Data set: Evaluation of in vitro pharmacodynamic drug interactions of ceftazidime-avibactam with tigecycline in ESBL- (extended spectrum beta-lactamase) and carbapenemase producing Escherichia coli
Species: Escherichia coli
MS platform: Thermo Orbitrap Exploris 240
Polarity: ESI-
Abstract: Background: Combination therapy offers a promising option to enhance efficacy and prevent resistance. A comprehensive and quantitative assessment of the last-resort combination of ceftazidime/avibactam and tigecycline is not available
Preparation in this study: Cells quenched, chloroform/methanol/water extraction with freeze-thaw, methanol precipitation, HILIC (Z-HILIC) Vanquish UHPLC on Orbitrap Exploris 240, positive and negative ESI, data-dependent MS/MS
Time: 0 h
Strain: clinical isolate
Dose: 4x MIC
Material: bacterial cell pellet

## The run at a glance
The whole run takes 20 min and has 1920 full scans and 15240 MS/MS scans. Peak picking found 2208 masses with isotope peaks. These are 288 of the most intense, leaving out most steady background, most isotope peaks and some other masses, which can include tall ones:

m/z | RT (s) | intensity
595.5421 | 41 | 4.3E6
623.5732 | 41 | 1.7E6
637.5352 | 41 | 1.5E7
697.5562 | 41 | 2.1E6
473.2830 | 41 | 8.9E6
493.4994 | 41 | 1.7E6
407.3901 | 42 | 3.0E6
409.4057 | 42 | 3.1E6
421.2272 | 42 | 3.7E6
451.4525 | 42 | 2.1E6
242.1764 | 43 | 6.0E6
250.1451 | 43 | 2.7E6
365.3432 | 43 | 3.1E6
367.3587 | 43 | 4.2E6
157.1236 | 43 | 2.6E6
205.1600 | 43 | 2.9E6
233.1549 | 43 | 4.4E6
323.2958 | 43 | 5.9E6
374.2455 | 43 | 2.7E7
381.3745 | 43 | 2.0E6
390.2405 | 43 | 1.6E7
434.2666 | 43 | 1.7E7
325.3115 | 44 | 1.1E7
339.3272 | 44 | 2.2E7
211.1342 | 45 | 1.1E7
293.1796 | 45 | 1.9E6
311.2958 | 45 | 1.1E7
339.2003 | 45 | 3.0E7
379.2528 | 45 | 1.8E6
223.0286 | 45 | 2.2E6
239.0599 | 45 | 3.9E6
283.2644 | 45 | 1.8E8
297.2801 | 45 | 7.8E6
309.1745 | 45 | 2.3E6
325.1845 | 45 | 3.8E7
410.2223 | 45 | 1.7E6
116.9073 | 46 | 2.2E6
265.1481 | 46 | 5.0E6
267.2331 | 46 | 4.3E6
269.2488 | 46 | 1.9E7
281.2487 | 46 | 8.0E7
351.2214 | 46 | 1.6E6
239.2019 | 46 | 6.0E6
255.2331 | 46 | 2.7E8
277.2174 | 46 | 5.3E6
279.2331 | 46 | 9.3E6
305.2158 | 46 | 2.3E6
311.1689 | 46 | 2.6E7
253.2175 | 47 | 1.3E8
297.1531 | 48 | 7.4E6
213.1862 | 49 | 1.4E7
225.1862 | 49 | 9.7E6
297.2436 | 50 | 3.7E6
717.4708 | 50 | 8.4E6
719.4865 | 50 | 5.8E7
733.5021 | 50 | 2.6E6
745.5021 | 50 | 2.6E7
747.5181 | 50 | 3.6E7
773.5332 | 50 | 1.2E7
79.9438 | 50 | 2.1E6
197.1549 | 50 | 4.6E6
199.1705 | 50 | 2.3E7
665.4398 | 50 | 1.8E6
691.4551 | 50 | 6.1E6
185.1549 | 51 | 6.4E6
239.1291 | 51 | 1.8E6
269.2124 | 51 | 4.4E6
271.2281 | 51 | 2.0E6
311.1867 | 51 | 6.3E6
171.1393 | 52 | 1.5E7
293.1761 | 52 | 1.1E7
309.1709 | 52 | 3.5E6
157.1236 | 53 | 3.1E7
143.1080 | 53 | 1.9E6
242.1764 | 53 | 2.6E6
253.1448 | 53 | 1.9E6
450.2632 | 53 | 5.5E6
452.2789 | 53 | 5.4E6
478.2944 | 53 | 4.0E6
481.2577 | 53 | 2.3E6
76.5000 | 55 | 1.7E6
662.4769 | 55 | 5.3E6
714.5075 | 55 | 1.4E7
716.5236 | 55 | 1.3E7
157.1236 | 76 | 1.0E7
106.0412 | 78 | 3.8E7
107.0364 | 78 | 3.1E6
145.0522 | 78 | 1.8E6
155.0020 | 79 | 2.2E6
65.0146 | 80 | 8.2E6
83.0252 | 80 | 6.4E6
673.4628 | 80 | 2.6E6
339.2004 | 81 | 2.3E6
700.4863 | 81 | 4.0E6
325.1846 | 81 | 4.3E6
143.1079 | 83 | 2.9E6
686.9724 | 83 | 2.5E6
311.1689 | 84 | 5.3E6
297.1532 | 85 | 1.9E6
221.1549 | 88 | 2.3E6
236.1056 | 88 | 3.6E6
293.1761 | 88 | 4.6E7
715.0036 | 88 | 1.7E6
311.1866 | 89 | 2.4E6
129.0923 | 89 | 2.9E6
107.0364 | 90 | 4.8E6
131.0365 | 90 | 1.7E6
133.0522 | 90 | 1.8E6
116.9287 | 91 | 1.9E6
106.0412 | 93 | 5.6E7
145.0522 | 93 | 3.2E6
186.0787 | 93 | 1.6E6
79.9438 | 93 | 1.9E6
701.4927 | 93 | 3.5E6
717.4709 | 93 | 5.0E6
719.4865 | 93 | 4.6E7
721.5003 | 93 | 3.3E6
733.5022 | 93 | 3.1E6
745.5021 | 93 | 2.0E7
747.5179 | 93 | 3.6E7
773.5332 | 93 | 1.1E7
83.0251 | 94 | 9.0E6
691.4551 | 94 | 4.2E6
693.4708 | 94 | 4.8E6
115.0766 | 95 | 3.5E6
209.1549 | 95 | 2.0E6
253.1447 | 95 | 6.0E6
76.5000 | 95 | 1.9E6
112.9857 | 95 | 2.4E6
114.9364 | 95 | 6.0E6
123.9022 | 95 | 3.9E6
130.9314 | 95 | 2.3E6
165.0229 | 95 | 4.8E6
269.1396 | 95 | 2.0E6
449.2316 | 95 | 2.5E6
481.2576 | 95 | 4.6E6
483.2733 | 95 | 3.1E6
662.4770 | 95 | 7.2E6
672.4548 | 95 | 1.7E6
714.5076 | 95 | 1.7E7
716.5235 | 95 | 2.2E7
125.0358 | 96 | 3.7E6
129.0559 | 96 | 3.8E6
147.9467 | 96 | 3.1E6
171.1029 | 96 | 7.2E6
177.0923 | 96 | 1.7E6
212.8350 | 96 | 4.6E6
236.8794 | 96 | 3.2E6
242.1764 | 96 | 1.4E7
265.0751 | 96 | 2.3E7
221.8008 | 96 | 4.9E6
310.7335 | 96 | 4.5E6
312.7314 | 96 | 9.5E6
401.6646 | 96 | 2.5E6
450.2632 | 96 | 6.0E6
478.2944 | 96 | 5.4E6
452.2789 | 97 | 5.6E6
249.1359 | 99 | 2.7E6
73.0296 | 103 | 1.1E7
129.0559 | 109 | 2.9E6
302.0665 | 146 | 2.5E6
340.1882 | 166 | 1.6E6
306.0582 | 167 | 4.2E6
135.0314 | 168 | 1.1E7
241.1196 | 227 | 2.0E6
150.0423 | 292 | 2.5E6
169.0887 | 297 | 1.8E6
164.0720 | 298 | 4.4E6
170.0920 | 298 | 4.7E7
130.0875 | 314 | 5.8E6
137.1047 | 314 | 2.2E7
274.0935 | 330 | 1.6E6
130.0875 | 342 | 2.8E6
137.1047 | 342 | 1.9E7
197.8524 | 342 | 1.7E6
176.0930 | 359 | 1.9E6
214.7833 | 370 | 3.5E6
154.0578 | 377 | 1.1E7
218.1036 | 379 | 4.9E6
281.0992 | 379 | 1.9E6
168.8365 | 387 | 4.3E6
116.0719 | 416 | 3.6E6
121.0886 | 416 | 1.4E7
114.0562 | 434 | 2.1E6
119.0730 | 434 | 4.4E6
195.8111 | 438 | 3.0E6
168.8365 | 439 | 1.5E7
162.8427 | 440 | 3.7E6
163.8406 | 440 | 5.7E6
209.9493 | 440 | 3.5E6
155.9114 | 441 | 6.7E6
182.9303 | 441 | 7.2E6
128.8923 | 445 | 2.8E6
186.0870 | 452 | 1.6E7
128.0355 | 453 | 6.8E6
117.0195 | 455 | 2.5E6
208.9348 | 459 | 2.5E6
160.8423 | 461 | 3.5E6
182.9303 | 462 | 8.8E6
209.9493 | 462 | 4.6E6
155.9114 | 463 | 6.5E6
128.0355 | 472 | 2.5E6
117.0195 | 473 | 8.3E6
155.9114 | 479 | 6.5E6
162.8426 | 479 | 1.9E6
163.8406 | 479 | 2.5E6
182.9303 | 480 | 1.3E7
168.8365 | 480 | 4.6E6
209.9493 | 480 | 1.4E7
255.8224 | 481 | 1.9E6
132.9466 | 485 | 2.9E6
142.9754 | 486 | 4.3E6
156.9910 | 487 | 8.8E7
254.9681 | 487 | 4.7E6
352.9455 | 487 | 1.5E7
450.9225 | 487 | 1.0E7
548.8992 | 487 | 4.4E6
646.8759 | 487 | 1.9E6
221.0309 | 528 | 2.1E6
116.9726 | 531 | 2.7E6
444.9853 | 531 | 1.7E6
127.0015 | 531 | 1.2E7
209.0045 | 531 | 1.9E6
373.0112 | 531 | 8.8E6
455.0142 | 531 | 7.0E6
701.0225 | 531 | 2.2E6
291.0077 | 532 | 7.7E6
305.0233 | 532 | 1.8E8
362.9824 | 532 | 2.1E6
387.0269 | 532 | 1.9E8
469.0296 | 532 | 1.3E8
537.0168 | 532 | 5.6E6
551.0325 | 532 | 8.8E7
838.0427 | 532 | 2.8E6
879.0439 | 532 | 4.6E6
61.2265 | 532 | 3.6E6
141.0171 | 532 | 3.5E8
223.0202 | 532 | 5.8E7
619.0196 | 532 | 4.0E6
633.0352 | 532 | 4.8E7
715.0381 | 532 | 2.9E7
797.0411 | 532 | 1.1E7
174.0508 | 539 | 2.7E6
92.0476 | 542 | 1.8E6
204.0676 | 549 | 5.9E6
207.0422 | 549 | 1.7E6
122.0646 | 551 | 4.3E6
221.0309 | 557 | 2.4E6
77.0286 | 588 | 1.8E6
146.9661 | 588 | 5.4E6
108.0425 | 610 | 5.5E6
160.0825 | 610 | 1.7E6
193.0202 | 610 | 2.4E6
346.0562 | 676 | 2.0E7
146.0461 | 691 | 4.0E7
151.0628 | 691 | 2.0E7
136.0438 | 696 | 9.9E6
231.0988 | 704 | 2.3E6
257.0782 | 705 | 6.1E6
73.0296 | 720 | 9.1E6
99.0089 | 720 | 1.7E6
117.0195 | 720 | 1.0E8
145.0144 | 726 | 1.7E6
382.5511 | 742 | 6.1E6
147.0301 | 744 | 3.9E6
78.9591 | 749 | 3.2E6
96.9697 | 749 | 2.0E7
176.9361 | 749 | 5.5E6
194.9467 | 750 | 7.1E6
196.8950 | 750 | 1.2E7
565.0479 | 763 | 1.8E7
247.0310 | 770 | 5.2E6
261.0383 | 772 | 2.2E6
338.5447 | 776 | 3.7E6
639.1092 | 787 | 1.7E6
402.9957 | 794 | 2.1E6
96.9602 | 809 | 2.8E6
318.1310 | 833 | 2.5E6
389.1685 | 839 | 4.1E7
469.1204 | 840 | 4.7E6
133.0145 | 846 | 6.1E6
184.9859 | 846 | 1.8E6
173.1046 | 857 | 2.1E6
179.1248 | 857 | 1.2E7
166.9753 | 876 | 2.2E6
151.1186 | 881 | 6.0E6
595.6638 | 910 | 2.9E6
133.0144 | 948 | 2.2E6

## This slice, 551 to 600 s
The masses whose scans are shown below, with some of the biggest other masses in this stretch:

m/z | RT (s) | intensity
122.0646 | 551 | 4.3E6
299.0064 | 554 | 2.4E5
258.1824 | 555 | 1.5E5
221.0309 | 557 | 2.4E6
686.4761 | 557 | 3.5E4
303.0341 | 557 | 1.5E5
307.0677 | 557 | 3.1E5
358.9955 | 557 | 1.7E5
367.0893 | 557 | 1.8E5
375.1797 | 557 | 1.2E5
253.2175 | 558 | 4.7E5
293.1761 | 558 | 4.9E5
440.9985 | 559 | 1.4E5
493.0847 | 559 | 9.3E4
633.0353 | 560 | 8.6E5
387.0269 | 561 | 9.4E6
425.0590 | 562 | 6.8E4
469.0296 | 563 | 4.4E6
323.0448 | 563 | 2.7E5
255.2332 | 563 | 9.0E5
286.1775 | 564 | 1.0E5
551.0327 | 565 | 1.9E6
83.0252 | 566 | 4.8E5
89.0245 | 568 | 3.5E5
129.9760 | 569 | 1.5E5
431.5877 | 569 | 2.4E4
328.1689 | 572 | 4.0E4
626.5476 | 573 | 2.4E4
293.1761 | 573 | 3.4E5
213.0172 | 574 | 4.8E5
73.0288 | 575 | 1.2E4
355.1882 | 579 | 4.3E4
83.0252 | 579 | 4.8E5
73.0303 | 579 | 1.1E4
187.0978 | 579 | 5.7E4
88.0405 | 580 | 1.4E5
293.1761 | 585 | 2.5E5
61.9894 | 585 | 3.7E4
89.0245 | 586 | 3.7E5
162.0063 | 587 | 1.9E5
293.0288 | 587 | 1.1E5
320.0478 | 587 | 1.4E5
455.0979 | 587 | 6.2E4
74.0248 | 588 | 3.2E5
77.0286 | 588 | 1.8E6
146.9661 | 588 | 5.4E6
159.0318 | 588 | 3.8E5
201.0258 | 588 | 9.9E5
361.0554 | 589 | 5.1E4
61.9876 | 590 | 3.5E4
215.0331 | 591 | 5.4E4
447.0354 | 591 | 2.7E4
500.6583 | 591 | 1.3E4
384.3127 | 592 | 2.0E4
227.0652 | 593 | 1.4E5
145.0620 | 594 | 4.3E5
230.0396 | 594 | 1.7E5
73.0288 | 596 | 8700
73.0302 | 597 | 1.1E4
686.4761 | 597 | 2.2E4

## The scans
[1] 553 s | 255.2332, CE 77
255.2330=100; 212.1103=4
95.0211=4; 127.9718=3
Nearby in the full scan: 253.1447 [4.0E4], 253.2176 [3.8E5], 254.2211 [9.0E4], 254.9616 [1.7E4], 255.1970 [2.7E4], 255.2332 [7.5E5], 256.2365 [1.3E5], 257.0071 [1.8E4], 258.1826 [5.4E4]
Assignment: The ion is C16H31O2-.

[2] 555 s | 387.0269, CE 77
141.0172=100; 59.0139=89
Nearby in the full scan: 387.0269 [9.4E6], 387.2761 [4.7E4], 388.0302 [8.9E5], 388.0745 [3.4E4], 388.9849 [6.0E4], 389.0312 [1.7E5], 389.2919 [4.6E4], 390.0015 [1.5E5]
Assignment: Reads as salt cluster ion (C10H15O10Na4-). (p = 0.95)

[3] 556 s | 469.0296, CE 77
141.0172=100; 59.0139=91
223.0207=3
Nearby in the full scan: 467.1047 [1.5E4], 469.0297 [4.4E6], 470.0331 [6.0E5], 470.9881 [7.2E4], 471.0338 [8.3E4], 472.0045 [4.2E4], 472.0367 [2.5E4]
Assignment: Reads as salt cluster ion (C12H18O12Na5-). (p = 0.92)

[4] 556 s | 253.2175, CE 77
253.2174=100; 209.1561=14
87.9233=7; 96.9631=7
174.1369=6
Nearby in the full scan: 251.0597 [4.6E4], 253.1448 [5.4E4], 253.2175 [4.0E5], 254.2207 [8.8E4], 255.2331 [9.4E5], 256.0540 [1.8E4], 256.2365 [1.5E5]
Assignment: The ion is C16H29O2-. This scan alone may not settle the call.

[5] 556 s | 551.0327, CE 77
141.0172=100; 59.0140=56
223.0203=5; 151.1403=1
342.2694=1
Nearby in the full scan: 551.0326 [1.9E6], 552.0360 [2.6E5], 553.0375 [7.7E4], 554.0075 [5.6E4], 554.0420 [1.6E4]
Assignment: Reads as salt cluster ion (C14H21O14Na6-). (p = 0.94)

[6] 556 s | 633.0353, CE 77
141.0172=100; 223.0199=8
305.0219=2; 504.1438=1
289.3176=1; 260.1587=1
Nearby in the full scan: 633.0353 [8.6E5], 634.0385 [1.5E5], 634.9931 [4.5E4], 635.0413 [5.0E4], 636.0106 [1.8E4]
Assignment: Reads as salt cluster ion (C16H24O16Na7-). (p = 0.73)

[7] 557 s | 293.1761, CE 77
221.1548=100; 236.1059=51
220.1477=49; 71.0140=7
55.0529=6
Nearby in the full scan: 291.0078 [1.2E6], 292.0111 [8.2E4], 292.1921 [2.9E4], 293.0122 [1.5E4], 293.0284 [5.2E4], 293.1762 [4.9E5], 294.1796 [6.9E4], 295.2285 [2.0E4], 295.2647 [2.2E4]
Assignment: Precursor ion composition C17H25O4-; no structure assigned.
Fragment ions:
- 71.0140 C3H3O2-
- 220.1477 C14H20O2-•
- 221.1548 C14H21O2- (C3H4O2 lost)
- 236.1059 C13H16O4-•

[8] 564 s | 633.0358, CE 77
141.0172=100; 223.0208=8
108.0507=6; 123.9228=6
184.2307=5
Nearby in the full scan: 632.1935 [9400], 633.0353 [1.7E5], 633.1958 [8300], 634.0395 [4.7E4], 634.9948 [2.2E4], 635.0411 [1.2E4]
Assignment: Reads as salt cluster ion (C16H24O16Na7-). This scan alone may not settle the call. (p = 0.71)

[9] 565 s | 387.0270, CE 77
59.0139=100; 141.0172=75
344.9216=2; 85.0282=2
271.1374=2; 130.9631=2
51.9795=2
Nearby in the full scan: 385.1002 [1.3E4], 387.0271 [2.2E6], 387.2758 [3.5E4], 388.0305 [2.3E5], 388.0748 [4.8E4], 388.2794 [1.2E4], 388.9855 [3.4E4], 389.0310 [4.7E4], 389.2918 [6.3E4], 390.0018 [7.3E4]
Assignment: Reads as salt cluster ion (C10H15O10Na4-). (p = 0.87)

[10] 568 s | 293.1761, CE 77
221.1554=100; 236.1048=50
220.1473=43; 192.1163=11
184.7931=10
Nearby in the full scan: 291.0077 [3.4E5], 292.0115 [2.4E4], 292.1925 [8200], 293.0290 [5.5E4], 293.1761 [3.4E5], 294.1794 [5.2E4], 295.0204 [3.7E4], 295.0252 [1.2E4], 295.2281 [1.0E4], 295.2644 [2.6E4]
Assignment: C17H25O4-; most likely C17H26O4 as [M-H]-. No structure assigned. (p = 0.96).
Fragment ions:
- 192.1163 C12H16O2-•
- 220.1473 C14H20O2-•
- 221.1554 C14H21O2- (C3H4O2 lost)
- 236.1048 C13H16O4-•
Chance of each structure for C17H26O4 [M-H]-:
- CC(C)(C)C1=CC(O)(CCC(=O)O)C=C(C(C)(C)C)C1=O: 0.36
- CCOC(=O)C1=CC(O)(C(C)(C)C)C(=O)C(C(C)(C)C)=C1: 0.04
- (3,5-ditert-butyl-4-hydroxyphenyl) 3-hydroxypropanoate, CC(C)(C)c1cc(OC(=O)CCO)cc(C(C)(C)C)c1O: 0.04
- none of these: 0.56

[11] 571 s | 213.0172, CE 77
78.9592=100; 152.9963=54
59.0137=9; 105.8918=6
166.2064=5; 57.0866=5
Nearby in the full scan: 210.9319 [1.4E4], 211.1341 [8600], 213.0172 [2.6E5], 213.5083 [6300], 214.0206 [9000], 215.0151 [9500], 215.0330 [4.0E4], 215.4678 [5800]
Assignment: The ion is C5H10O7P-. (p = 1.00).
Fragment ions:
- 59.0137 C2H3O2- (C3H7O5P lost)
- 78.9592 O3P- (C5H10O4 lost)
- 152.9963 C3H6O5P- (C2H4O2 lost)

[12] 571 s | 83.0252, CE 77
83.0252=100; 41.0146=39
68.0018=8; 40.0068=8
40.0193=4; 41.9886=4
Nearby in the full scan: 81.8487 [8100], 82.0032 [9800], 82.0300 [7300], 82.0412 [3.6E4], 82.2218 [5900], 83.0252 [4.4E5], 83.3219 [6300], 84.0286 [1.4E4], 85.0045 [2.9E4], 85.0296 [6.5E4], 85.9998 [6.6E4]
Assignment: C3H3N2O-; most likely C3H4N2O as [M-H]-. No structure assigned. (p = 0.98).
Fragment ions:
- 40.0193 C2H2N- (HNCO lost)
- 68.0018 C2N2O-•
- 83.0252 C3H3N2O- precursor
Chance of each structure for C3H4N2O [M-H]-:
- N-cyanoacetamide, CC(=O)NC#N: 0.43
- none of these: 0.57

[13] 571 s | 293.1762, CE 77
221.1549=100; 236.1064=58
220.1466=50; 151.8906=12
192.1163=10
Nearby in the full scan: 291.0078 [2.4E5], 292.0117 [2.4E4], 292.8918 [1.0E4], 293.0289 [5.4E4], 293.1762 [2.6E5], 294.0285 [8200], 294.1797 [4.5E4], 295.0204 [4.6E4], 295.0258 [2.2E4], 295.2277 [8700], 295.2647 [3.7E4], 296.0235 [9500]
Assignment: The ion is best explained as C17H25O4-.
Fragment ions:
- 192.1163 C12H16O2-•
- 220.1466 C14H20O2-•
- 221.1549 C14H21O2- (C3H4O2 lost)
- 236.1064 C13H16O4-•

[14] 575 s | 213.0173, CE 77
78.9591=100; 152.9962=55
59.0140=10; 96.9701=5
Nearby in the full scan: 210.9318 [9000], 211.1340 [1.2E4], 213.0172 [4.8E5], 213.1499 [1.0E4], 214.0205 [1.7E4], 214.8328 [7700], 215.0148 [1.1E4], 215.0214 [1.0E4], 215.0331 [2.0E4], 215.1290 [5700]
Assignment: The ion is C5H10O7P-. (p = 1.00). Likely class: Glycerophospholipids.
Fragment ions:
- 59.0140 C2H3O2- (C3H7O5P lost)
- 78.9591 O3P- (C5H10O4 lost)
- 96.9701 H2O4P- (C5H8O3 lost)
- 152.9962 C3H6O5P- (C2H4O2 lost)

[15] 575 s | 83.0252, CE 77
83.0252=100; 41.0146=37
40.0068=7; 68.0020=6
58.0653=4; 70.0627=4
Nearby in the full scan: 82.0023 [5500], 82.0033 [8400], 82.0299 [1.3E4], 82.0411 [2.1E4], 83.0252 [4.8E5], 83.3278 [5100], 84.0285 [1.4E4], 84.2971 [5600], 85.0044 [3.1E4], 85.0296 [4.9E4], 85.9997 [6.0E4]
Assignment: C3H3N2O-; most likely C3H4N2O as [M-H]-. No structure assigned. (p = 0.98).
Fragment ions:
- 68.0020 C2N2O-•
- 83.0252 C3H3N2O- precursor
Chance of each structure for C3H4N2O [M-H]-:
- N-cyanoacetamide, CC(=O)NC#N: 0.43
- none of these: 0.57

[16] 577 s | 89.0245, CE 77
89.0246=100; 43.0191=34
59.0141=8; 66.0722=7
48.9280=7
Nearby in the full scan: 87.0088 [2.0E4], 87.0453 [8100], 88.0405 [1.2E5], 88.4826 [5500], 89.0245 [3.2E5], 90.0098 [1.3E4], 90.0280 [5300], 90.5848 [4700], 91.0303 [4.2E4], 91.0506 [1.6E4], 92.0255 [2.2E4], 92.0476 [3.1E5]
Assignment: The ion is C3H5O3-. (p = 1.00).
Fragment ions:
- 43.0191 C2H3O- (CH2O2 lost)
- 59.0141 C2H3O2- (CH2O lost)
- 89.0246 C3H5O3- precursor

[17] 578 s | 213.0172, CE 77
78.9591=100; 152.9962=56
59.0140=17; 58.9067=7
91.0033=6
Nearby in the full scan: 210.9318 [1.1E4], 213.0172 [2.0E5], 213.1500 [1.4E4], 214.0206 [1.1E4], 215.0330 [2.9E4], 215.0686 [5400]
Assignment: The ion is C5H10O7P-. (p = 1.00).
Fragment ions:
- 59.0140 C2H3O2- (C3H7O5P lost)
- 78.9591 O3P- (C5H10O4 lost)
- 91.0033 C2H3O4- (C3H7O3P lost)
- 152.9962 C3H6O5P- (C2H4O2 lost)

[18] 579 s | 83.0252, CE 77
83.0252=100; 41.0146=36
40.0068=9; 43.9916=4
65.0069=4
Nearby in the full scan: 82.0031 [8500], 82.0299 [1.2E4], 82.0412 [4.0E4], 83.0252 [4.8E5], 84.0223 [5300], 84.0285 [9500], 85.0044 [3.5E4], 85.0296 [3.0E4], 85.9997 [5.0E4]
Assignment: The ion is C3H3N2O-. (p = 1.00)

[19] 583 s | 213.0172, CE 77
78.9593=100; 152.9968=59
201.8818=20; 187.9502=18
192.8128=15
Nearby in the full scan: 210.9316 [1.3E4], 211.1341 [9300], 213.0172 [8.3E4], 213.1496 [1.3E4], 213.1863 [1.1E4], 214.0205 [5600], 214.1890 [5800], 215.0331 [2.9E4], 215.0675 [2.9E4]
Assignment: The ion is C5H10O7P-. (p = 0.99).
Fragment ions:
- 78.9593 O3P- (C5H10O4 lost)
- 152.9968 C3H6O5P- (C2H4O2 lost)

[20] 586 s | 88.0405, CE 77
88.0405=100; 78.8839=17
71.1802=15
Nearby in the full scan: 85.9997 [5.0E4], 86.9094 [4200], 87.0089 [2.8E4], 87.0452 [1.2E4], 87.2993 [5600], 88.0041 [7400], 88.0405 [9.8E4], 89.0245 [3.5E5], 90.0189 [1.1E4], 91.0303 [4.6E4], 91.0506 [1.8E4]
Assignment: The ion is C3H6NO2-. This scan alone may not settle the call.

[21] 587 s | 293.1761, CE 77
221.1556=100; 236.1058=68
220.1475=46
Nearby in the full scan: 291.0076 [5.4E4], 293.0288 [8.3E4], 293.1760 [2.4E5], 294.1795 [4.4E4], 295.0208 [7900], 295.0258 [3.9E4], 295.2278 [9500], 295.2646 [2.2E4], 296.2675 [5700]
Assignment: C17H25O4-; most likely C17H26O4 as [M-H]-. No structure assigned. (p = 0.98).
Fragment ions:
- 220.1475 C14H20O2-•
- 221.1556 C14H21O2- (C3H4O2 lost)
- 236.1058 C13H16O4-•
Chance of each structure for C17H26O4 [M-H]-:
- CC(C)(C)C1=CC(O)(CCC(=O)O)C=C(C(C)(C)C)C1=O: 0.37
- CCOC(=O)C1=CC(O)(C(C)(C)C)C(=O)C(C(C)(C)C)=C1: 0.04
- (3,5-ditert-butyl-4-hydroxyphenyl) 3-hydroxypropanoate, CC(C)(C)c1cc(OC(=O)CCO)cc(C(C)(C)C)c1O: 0.04
- none of these: 0.55

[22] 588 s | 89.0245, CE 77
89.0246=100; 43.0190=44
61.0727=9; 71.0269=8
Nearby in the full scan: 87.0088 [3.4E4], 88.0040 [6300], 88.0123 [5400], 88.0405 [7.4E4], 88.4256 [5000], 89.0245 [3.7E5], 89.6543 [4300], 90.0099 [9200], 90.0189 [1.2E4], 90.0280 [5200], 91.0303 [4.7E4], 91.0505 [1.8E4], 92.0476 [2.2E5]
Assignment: The ion is C3H5O3-. (p = 1.00).
Fragment ions:
- 43.0190 C2H3O- (CH2O2 lost)
- 89.0246 C3H5O3- precursor

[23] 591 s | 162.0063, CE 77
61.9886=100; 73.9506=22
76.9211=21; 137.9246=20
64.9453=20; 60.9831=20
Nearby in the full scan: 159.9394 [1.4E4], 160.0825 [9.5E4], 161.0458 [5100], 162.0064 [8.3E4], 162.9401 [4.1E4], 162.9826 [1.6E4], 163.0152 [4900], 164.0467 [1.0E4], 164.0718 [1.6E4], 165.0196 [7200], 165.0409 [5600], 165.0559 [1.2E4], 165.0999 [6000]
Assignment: Likely inorganic or metal-containing ion. (p = 0.65)

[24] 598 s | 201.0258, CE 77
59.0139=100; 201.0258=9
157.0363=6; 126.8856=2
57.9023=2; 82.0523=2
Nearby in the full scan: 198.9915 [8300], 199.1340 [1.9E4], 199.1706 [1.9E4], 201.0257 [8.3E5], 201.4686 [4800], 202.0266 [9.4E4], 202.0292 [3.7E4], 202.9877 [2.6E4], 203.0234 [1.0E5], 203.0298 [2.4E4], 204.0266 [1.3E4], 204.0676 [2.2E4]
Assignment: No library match. Formula candidates: C5H13O4S2-, score 0.18.

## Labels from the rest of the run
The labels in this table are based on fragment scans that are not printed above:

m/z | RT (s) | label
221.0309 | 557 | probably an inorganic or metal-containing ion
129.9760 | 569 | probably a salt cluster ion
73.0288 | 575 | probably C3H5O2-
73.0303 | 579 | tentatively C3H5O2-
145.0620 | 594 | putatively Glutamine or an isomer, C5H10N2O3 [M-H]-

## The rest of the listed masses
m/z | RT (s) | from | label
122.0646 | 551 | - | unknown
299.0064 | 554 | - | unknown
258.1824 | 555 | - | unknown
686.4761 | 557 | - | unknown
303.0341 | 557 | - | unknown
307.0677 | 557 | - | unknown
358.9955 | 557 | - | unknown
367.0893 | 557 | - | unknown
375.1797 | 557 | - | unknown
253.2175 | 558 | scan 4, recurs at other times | probably C16H29O2- (perhaps background, or a peak's tail)
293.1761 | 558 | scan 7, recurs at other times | C17H25O4- (perhaps background, or a peak's tail)
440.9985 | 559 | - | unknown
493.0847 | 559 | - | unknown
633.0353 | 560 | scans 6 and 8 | probably a salt cluster ion
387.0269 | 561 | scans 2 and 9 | probably a salt cluster ion
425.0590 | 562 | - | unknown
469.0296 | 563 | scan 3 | probably a salt cluster ion
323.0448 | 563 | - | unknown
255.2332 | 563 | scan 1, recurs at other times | probably C16H31O2- (perhaps background, or a peak's tail)
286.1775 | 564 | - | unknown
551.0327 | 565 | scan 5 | probably a salt cluster ion
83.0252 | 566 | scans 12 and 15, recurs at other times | probably C3H4N2O [M-H]- (perhaps background, or a peak's tail)
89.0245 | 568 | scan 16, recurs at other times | C3H5O3- (perhaps background, or a peak's tail)
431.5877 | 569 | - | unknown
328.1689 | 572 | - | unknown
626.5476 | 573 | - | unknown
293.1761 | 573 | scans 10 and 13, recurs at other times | probably C17H26O4 [M-H]- (perhaps background, or a peak's tail)
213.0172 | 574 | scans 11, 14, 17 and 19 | C5H10O7P-
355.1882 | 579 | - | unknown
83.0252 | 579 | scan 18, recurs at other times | C3H3N2O- (perhaps background, or a peak's tail)
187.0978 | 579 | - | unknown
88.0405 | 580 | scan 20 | probably C3H6NO2-
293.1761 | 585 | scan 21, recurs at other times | probably C17H26O4 [M-H]- (perhaps background, or a peak's tail)
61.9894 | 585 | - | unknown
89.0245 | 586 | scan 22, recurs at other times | C3H5O3- (perhaps background, or a peak's tail)
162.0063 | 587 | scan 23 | probably an inorganic or metal-containing ion
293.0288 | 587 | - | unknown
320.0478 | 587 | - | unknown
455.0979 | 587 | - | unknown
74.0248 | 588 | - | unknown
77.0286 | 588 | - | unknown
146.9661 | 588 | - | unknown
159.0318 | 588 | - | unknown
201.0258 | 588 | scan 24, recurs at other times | unknown (perhaps background, or a peak's tail)
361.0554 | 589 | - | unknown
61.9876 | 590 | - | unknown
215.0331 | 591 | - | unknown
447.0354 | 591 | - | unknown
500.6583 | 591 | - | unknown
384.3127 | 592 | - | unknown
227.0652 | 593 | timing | probably [M-H+CH3COONa]- of the molecule that gives 145.0620 (putatively Glutamine or an isomer)
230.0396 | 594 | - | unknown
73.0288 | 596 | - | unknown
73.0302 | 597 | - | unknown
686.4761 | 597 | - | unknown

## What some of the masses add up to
- At 594 s, 2 masses probably come from one molecule, putatively Glutamine or an isomer (C5H10N2O3): 145.0620 [M-H]- and 227.0652 [M-H+CH3COONa]-.